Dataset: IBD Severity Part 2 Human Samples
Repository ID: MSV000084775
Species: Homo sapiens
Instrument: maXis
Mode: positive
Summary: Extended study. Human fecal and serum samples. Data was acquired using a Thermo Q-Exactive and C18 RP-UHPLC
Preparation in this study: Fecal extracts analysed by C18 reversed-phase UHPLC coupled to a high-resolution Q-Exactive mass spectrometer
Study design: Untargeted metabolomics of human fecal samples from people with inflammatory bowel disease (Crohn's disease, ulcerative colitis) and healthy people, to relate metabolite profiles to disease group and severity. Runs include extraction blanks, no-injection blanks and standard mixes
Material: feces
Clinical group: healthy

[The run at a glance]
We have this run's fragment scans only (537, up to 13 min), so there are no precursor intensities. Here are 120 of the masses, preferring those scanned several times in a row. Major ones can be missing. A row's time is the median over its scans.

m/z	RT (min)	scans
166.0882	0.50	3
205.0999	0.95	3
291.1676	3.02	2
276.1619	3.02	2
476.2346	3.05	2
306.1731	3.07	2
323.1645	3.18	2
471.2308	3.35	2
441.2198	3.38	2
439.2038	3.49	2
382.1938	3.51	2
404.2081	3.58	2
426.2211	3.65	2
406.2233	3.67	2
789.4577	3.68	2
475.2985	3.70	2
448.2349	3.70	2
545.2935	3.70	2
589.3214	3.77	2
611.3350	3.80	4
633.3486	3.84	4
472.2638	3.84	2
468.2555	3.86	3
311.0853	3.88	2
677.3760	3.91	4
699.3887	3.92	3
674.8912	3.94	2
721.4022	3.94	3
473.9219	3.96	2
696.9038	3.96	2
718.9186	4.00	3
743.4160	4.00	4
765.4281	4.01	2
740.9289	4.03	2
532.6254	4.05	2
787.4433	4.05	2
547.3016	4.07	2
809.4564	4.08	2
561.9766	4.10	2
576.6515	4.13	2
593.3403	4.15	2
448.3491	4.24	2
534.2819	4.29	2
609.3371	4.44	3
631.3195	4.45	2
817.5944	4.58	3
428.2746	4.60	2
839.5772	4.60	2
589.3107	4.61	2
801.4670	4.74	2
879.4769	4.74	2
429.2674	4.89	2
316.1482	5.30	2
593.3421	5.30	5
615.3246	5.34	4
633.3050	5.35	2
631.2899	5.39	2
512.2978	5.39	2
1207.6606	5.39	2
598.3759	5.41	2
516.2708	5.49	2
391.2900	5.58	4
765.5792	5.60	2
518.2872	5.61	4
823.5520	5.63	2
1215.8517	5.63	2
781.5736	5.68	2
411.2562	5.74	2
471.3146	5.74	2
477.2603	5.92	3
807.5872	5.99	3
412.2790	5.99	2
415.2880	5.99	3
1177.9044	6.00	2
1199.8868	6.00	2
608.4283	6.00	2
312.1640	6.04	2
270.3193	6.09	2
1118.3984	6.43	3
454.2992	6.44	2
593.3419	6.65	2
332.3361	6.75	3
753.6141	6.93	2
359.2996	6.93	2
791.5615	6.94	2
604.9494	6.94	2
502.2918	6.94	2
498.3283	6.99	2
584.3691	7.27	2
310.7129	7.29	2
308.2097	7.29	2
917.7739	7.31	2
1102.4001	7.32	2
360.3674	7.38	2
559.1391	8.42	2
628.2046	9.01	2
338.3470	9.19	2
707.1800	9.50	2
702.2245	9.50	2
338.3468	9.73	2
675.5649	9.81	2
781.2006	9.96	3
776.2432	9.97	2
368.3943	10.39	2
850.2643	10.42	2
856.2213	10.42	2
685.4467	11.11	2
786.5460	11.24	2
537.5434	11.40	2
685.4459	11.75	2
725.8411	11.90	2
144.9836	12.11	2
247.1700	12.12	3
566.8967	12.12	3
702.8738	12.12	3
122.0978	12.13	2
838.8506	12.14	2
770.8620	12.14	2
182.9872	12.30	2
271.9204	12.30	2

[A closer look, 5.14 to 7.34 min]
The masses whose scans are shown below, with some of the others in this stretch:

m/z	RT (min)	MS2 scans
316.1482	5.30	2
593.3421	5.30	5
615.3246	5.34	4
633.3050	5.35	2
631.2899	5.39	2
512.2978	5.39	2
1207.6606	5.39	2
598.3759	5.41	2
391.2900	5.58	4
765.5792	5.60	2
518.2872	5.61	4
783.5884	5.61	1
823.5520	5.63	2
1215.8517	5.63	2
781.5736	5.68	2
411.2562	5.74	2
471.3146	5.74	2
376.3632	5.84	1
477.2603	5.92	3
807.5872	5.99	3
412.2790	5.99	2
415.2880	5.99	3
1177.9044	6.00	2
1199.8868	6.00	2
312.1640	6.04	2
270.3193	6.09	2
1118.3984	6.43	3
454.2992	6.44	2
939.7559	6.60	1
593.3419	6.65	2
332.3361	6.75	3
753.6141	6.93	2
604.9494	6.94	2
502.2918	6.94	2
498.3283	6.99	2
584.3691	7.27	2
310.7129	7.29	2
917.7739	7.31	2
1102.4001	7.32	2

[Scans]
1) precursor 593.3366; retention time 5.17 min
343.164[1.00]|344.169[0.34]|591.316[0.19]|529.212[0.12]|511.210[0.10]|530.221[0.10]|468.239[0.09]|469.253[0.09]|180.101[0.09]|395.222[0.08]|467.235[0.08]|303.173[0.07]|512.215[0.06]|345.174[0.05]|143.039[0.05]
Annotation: Ion C33H45N4O6+, likely [M+H]+ of C33H44N4O6; structure open. A better scan would help confirm this. Confidence 0.77.
Peak assignments:
- 180.101 C10H14NO2+
- 303.173 C22H23O+
- 468.239 C27H34NO6+ loss of C6H11N3
- 469.253 C28H37O6+ loss of C5H8N4
Ranked candidates for C33H44N4O6 [M+H]+:
- 0.34 Urobilinogen, CCC1=C(C)C(Cc2[nH]c(Cc3[nH]c(CC4NC(=O)C(C)=C4CC)c(C)c3CCC(=O)O)c(CCC(=O)O)c2C)NC1=O
- 0.66 something else

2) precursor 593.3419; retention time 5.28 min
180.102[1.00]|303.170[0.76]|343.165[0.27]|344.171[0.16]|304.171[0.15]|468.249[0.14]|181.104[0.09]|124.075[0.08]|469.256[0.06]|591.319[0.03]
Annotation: Best ion formula, uncertain: C33H45N4O6+. A better scan would help confirm this. Confidence 0.71.
Peak assignments:
- 124.075 C7H10NO+
- 180.102 C10H14NO2+
- 469.256 C28H37O6+ loss of C5H8N4
Ranked candidates for C33H44N4O6 [M+H]+:
- 0.30 Urobilinogen, CCC1=C(C)C(Cc2[nH]c(Cc3[nH]c(CC4NC(=O)C(C)=C4CC)c(C)c3CCC(=O)O)c(CCC(=O)O)c2C)NC1=O
- 0.03 CCC1=C(C)C(Cc2[nH]c(Cc3[nH]c(CC4NC(=O)C(CC)=C4C)c(C)c3CCC(=O)O)c(CCC(=O)O)c2C)NC1=O
- 0.67 something else

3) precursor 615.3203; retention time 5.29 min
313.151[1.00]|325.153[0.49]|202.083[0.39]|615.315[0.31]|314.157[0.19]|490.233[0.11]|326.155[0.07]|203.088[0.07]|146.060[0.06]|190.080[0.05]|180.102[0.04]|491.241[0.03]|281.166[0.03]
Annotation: Comes out with scan 1, and the two masses fit one molecule, C33H44N4O6, as [M+H]+ there and [M+Na]+ here. Likely Urobilinogen, CCC1=C(C)C(Cc2[nH]c(Cc3[nH]c(CC4NC(=O)C(C)=C4CC)c(C)c3CCC(=O)O)c(CCC(=O)O)c2C)NC1=O (C33H44N4O6, [M+Na]+). Confidence 0.72.
Peak assignments:
- 146.060 C9H8NO+
- 180.102 C10H14NO2+
- 615.315 precursor
Ranked candidates for C33H44N4O6 [M+Na]+:
- 0.72 Urobilinogen, CCC1=C(C)C(Cc2[nH]c(Cc3[nH]c(CC4NC(=O)C(C)=C4CC)c(C)c3CCC(=O)O)c(CCC(=O)O)c2C)NC1=O
- 0.08 CCC1=C(C)C(Cc2[nH]c(Cc3[nH]c(CC4NC(=O)C(CC)=C4C)c(C)c3CCC(=O)O)c(CCC(=O)O)c2C)NC1=O
- 0.20 something else

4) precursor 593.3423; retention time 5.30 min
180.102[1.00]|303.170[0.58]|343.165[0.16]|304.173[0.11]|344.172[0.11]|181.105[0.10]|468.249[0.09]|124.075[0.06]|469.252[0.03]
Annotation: Appears at about the same time as scan 3, and together they fit one molecule, C33H44N4O6, as [M+Na]+ there and [M+H]+ here. So this ion is probably C33H45N4O6+.
Peak assignments:
- 124.075 C7H10NO+
- 180.102 C10H14NO2+
- 344.172 C22H22N3O+
Ranked candidates for C33H44N4O6 [M+H]+:
- 0.34 Urobilinogen, CCC1=C(C)C(Cc2[nH]c(Cc3[nH]c(CC4NC(=O)C(C)=C4CC)c(C)c3CCC(=O)O)c(CCC(=O)O)c2C)NC1=O
- 0.04 CCC1=C(C)C(Cc2[nH]c(Cc3[nH]c(CC4NC(=O)C(CC)=C4C)c(C)c3CCC(=O)O)c(CCC(=O)O)c2C)NC1=O
- 0.62 something else

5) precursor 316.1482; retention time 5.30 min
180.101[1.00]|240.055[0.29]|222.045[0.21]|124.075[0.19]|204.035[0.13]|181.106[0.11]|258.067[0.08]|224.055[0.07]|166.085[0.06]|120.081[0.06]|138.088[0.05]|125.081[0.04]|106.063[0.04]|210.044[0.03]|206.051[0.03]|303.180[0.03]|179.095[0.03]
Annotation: Reads as calcium adduct ion (CaC13H26NO5+). Confidence 0.51.

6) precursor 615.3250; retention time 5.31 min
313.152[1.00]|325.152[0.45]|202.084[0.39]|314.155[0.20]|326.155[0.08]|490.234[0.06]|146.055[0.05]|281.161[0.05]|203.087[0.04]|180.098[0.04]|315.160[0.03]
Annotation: Elutes with scan 1, and the two masses fit one molecule, C33H44N4O6, as [M+H]+ there and [M+Na]+ here. Likely Urobilinogen, CCC1=C(C)C(Cc2[nH]c(Cc3[nH]c(CC4NC(=O)C(C)=C4CC)c(C)c3CCC(=O)O)c(CCC(=O)O)c2C)NC1=O (C33H44N4O6, [M+Na]+). Confidence 0.71. Likely class: Tetrapyrroles and derivatives.
Ranked candidates for C33H44N4O6 [M+Na]+:
- 0.71 Urobilinogen, CCC1=C(C)C(Cc2[nH]c(Cc3[nH]c(CC4NC(=O)C(C)=C4CC)c(C)c3CCC(=O)O)c(CCC(=O)O)c2C)NC1=O
- 0.08 CCC1=C(C)C(Cc2[nH]c(Cc3[nH]c(CC4NC(=O)C(CC)=C4C)c(C)c3CCC(=O)O)c(CCC(=O)O)c2C)NC1=O
- 0.21 something else

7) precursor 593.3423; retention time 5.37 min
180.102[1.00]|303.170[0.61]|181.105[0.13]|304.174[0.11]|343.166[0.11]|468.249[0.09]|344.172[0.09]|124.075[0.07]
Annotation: Elutes with scan 3, and the two masses fit one molecule, C33H44N4O6, as [M+Na]+ there and [M+H]+ here. That would make the ion C33H45N4O6+.
Peak assignments:
- 124.075 C7H10NO+
- 180.102 C10H14NO2+
- 344.172 C22H22N3O+
Ranked candidates for C33H44N4O6 [M+H]+:
- 0.25 Urobilinogen, CCC1=C(C)C(Cc2[nH]c(Cc3[nH]c(CC4NC(=O)C(C)=C4CC)c(C)c3CCC(=O)O)c(CCC(=O)O)c2C)NC1=O
- 0.03 CCC1=C(C)C(Cc2[nH]c(Cc3[nH]c(CC4NC(=O)C(CC)=C4C)c(C)c3CCC(=O)O)c(CCC(=O)O)c2C)NC1=O
- 0.72 something else

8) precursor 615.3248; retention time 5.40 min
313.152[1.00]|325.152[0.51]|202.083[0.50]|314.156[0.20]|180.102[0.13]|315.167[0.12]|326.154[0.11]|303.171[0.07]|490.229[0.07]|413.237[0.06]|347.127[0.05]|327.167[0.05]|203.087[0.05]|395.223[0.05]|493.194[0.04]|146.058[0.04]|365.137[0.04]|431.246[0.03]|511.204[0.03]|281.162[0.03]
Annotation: This mass peaks at the same time as that of scan 1, and together they fit one molecule, C33H44N4O6, as [M+H]+ there and [M+Na]+ here. [M+Na]+ of C33H44N4O6; best candidate, uncertain: Urobilinogen, CCC1=C(C)C(Cc2[nH]c(Cc3[nH]c(CC4NC(=O)C(C)=C4CC)c(C)c3CCC(=O)O)c(CCC(=O)O)c2C)NC1=O. A better scan would help confirm this. Confidence 0.61.
Peak assignments:
- 180.102 C10H14NO2+
Ranked candidates for C33H44N4O6 [M+Na]+:
- 0.61 Urobilinogen, CCC1=C(C)C(Cc2[nH]c(Cc3[nH]c(CC4NC(=O)C(C)=C4CC)c(C)c3CCC(=O)O)c(CCC(=O)O)c2C)NC1=O
- 0.06 CCC1=C(C)C(Cc2[nH]c(Cc3[nH]c(CC4NC(=O)C(CC)=C4C)c(C)c3CCC(=O)O)c(CCC(=O)O)c2C)NC1=O
- 0.33 something else

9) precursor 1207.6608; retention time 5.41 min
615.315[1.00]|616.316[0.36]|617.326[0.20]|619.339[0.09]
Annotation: Appears at about the same time as scan 3, and together they fit one molecule, C33H44N4O6, as [M+Na]+ there and [2M+Na]+ here. The ion is then C66H88N8NaO12+.

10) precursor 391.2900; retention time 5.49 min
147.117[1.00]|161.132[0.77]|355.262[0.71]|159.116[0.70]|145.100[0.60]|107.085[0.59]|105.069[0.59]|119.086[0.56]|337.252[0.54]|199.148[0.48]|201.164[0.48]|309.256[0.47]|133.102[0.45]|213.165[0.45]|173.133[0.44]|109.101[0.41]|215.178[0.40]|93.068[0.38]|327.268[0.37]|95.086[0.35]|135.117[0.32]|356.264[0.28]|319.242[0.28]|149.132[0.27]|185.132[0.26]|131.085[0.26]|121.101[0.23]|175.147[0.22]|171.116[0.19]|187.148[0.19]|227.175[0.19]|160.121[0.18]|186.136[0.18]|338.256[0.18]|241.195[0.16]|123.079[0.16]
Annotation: Ion C24H39O4+, likely [M+H]+ of C24H38O4; structure open. Confidence 0.78.
Peak assignments:
- 93.068 C7H9+
- 95.086 C7H11+
- 105.069 C8H9+
- 107.085 C8H11+
- 109.101 C8H13+
- 119.086 C9H11+
- 121.101 C9H13+
- 123.079 C8H11O+
- 131.085 C10H11+
- 133.102 C10H13+
- 135.117 C10H15+
- 145.100 C11H13+
- 147.117 C11H15+
- 149.132 C11H17+
- 159.116 C12H15+
- 161.132 C12H17+
- 171.116 C13H15+
- 173.133 C13H17+
- 175.147 C13H19+
- 185.132 C14H17+
- 187.148 C14H19+
- 199.148 C15H19+ loss of C9H20O4
- 201.164 C15H21+ loss of C9H18O4
- 213.165 C16H21+ loss of C8H18O4
- 215.178 C16H23+ loss of C8H16O4
- 241.195 C18H25+ loss of C6H14O4
- 309.256 C23H33+
- 319.242 C24H31+
- 327.268 C23H35O+ loss of CH2O2 + H2O
- 337.252 C24H33O+ loss of 3 H2O
- 355.262 C24H35O2+ loss of 2 H2O
Ranked candidates:
- 0.16 CC(CCC(=O)O)C1CCC2C3CC(=O)C4CC(O)CCC4(C)C3CCC12C as [M+H]+
- 0.06 3beta,7beta-Dihydroxychol-5-en-24-oic Acid, CC(CCC(=O)O)C1CCC2C3C(O)C=C4CC(O)CCC4(C)C3CCC12C as [M+H]+
- 0.04 Muricholic acid, CC(CCC(=O)O)C1CCC2C3C(O)C(O)C4CC(O)CCC4(C)C3CCC12C as [M+H-H2O]+
- 0.04 12alpha-hydroxy-3-oxo-5beta-cholan-24-oate, CC(CCC(=O)O)C1CCC2C3CCC4CC(=O)CCC4(C)C3CC(O)C12C as [M+H]+
- 0.70 something else

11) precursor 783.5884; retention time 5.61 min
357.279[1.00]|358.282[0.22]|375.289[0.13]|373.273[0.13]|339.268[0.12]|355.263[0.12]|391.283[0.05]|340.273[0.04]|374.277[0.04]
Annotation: [M+H]+ of C48H78O8; a weak lead is CC(CCC(=O)O)C1CCC2C3C(O)CC4CC(OC(=O)CCC(C)C5CCC6C7C(O)CC8CC(O)CCC8(C)C7CC(O)C56C)CCC4(C)C3CCC12C or something close to it. Confidence 0.51.
Peak assignments:
- 339.268 C24H35O+
- 355.263 C24H35O2+
- 357.279 C24H37O2+
- 373.273 C24H37O3+
- 375.289 C24H39O3+
- 391.283 C24H39O4+
Ranked candidates for C48H78O8 [M+H]+:
- 0.38 CC(CCC(=O)O)C1CCC2C3C(O)CC4CC(OC(=O)CCC(C)C5CCC6C7C(O)CC8CC(O)CCC8(C)C7CC(O)C56C)CCC4(C)C3CCC12C
- 0.10 CC(CCC(=O)OC1CCC2(C)C(C1)CC(O)C1C2CC(O)C2(C)C(C(C)CCC(=O)O)CCC12)C1CCC2C3CCC4CC(O)CCC4(C)C3CC(O)C12C
- 0.07 CC(CCC(=O)OC1CCC2(C)C(C1)CC(O)C1C2CC(O)C2(C)C(C(C)CCC(=O)O)CCC12)C1CCC2C3C(O)CC4CC(O)CCC4(C)C3CCC12C
- 0.45 something else

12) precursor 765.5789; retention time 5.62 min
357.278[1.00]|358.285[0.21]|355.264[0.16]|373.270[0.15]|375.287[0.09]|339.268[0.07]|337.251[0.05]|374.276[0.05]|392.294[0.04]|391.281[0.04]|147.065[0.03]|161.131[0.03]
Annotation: Elutes with scan 11, and the two masses fit one molecule, C48H78O8, as [M+H]+ there and [M+H-H2O]+ here. So this ion is probably C48H77O7+.
Peak assignments:
- 337.251 C24H33O+
- 339.268 C24H35O+
- 355.264 C24H35O2+
- 357.278 C24H37O2+
- 373.270 C24H37O3+
- 375.287 C24H39O3+

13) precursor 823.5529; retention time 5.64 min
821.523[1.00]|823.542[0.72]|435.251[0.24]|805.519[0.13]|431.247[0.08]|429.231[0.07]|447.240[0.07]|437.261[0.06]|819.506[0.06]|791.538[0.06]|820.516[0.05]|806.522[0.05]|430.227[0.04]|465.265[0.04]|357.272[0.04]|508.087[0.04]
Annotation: The ion is C48H80KO8+. This ion alone may not settle the call.

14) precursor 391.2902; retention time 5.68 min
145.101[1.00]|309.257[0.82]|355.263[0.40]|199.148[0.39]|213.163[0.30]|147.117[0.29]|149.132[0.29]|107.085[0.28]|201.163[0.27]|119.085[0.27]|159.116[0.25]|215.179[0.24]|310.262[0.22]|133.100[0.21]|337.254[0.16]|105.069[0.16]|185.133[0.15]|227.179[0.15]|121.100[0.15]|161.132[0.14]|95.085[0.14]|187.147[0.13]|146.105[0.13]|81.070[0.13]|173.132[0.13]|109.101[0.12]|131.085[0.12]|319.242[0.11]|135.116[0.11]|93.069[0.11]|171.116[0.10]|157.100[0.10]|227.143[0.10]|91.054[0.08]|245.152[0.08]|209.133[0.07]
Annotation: Ion C24H39O4+, likely [M+H]+ of C24H38O4; structure open. A better scan would help confirm this. Confidence 0.77.
Peak assignments:
- 81.070 C6H9+
- 91.054 C7H7+
- 93.069 C7H9+
- 95.085 C7H11+
- 105.069 C8H9+
- 107.085 C8H11+
- 109.101 C8H13+
- 119.085 C9H11+
- 121.100 C9H13+
- 131.085 C10H11+
- 133.100 C10H13+
- 135.116 C10H15+
- 145.101 C11H13+
- 147.117 C11H15+
- 149.132 C11H17+
- 157.100 C12H13+
- 159.116 C12H15+
- 161.132 C12H17+
- 171.116 C13H15+
- 173.132 C13H17+
- 185.133 C14H17+
- 187.147 C14H19+
- 199.148 C15H19+ loss of C9H20O4
- 201.163 C15H21+ loss of C9H18O4
- 209.133 C16H17+
- 213.163 C16H21+ loss of C8H18O4
- 215.179 C16H23+ loss of C8H16O4
- 227.179 C17H23+ loss of C7H16O4
- 245.152 C16H21O2+ loss of C8H18O2
- 309.257 C23H33+
- 319.242 C24H31+
- 337.254 C24H33O+ loss of 3 H2O
- 355.263 C24H35O2+ loss of 2 H2O

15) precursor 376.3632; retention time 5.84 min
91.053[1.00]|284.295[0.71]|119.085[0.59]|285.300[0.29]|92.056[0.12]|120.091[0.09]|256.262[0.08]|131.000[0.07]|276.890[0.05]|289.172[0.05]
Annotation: Ion C25H46NO+, likely [M]+ of C25H46NO; structure open. Confidence 0.73. Likely class: Benzene and substituted derivatives.
Peak assignments:
- 91.053 C7H7+
- 119.085 C9H11+
- 256.262 C16H34NO+ loss of C9H12
- 284.295 C18H38NO+ loss of C7H8
Ranked candidates:
- 0.14 C[N+](C)(CCCCCCCCCCCCCCCCO)Cc1ccccc1 as [M]+ (in silico)
- 0.06 benzyl-(2-hydroxyhexadecyl)-dimethylazanium, CCCCCCCCCCCCCCC(O)C[N+](C)(C)Cc1ccccc1 as [M]+
- 0.04 N-benzyl-N-methylheptadecan-1-amine oxide, CCCCCCCCCCCCCCCCC[N+](C)([O-])Cc1ccccc1 as [M+H]+
- 0.03 benzyl-(2-hydroxyethyl)-methyl-pentadecylazanium, CCCCCCCCCCCCCCC[N+](C)(CCO)Cc1ccccc1 as [M]+
- 0.73 something else

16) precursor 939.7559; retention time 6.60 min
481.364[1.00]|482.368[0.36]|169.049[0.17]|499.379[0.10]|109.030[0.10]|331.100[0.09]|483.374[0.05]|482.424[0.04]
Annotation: Best ion formula, uncertain: C60H100NaO6+. Confidence 0.60.
Peak assignments:
- 109.030 C6H5O2+
- 169.049 C8H9O4+
- 499.379 C32H51O4+

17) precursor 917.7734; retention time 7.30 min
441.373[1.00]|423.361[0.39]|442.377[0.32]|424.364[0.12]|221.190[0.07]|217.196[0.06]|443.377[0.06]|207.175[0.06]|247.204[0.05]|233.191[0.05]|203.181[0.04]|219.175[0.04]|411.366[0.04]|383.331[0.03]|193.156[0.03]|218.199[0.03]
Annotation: The ion is C60H101O6+. A better scan would help confirm this. Confidence 0.93.
Peak assignments:
- 207.175 C14H23O+
- 217.196 C16H25+
- 219.175 C15H23O+
- 221.190 C15H25O+
- 233.191 C16H25O+
- 247.204 C17H27O+
- 423.361 C30H47O+
- 441.373 C30H49O2+

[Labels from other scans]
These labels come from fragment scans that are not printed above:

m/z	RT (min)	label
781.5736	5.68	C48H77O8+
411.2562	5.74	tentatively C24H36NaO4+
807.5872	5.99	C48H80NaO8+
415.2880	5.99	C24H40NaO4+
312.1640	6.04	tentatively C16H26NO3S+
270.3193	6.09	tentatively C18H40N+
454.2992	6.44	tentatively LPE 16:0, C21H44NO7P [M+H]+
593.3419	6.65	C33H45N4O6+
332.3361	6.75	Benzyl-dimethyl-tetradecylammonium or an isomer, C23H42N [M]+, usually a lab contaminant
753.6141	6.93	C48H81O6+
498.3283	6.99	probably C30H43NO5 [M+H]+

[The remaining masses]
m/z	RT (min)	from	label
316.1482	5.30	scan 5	probably a calcium adduct ion
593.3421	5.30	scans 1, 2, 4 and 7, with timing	probably [M+H]+ of the molecule that gives 615.3246 (likely Urobilinogen)
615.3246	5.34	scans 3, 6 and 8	likely Urobilinogen, C33H44N4O6 [M+Na]+
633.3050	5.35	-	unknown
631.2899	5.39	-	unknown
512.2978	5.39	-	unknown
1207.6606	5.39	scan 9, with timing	probably [2M+Na]+ of the molecule that gives 615.3246 (likely Urobilinogen)
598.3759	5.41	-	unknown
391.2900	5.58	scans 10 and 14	probably C24H38O4 [M+H]+
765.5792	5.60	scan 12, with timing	probably [M+H-H2O]+ of the molecule that gives 783.5884 (C48H78O8)
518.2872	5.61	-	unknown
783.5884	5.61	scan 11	tentatively CC(CCC(=O)O)C1CCC2C3C(O)CC4CC(OC(=O)CCC(C)C5CCC6C7C(O)CC8CC(O)CCC8(C)C7CC(O)C56C)CCC4(C)C3CCC12C or an isomer, C48H78O8 [M+H]+
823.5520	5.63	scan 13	probably C48H80KO8+
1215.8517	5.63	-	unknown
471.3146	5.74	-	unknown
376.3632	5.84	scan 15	probably C25H46NO [M]+
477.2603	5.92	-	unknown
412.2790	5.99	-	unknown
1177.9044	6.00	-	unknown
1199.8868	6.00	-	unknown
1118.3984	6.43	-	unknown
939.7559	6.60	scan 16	tentatively C60H100NaO6+
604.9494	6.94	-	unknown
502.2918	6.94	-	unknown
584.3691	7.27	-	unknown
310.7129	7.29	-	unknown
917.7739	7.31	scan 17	probably C60H101O6+
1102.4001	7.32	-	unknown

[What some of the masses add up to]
- At 5.34 min, 3 masses probably come from one molecule, likely Urobilinogen (C33H44N4O6): 615.3246 [M+Na]+, 593.3421 [M+H]+ and 1207.6606 [2M+Na]+.
- At 5.61 min, 2 masses probably come from one molecule, tentatively CC(CCC(=O)O)C1CCC2C3C(O)CC4CC(OC(=O)CCC(C)C5CCC6C7C(O)CC8CC(O)CCC8(C)C7CC(O)C56C)CCC4(C)C3CCC12C or an isomer (C48H78O8): 783.5884 [M+H]+ and 765.5792 [M+H-H2O]+.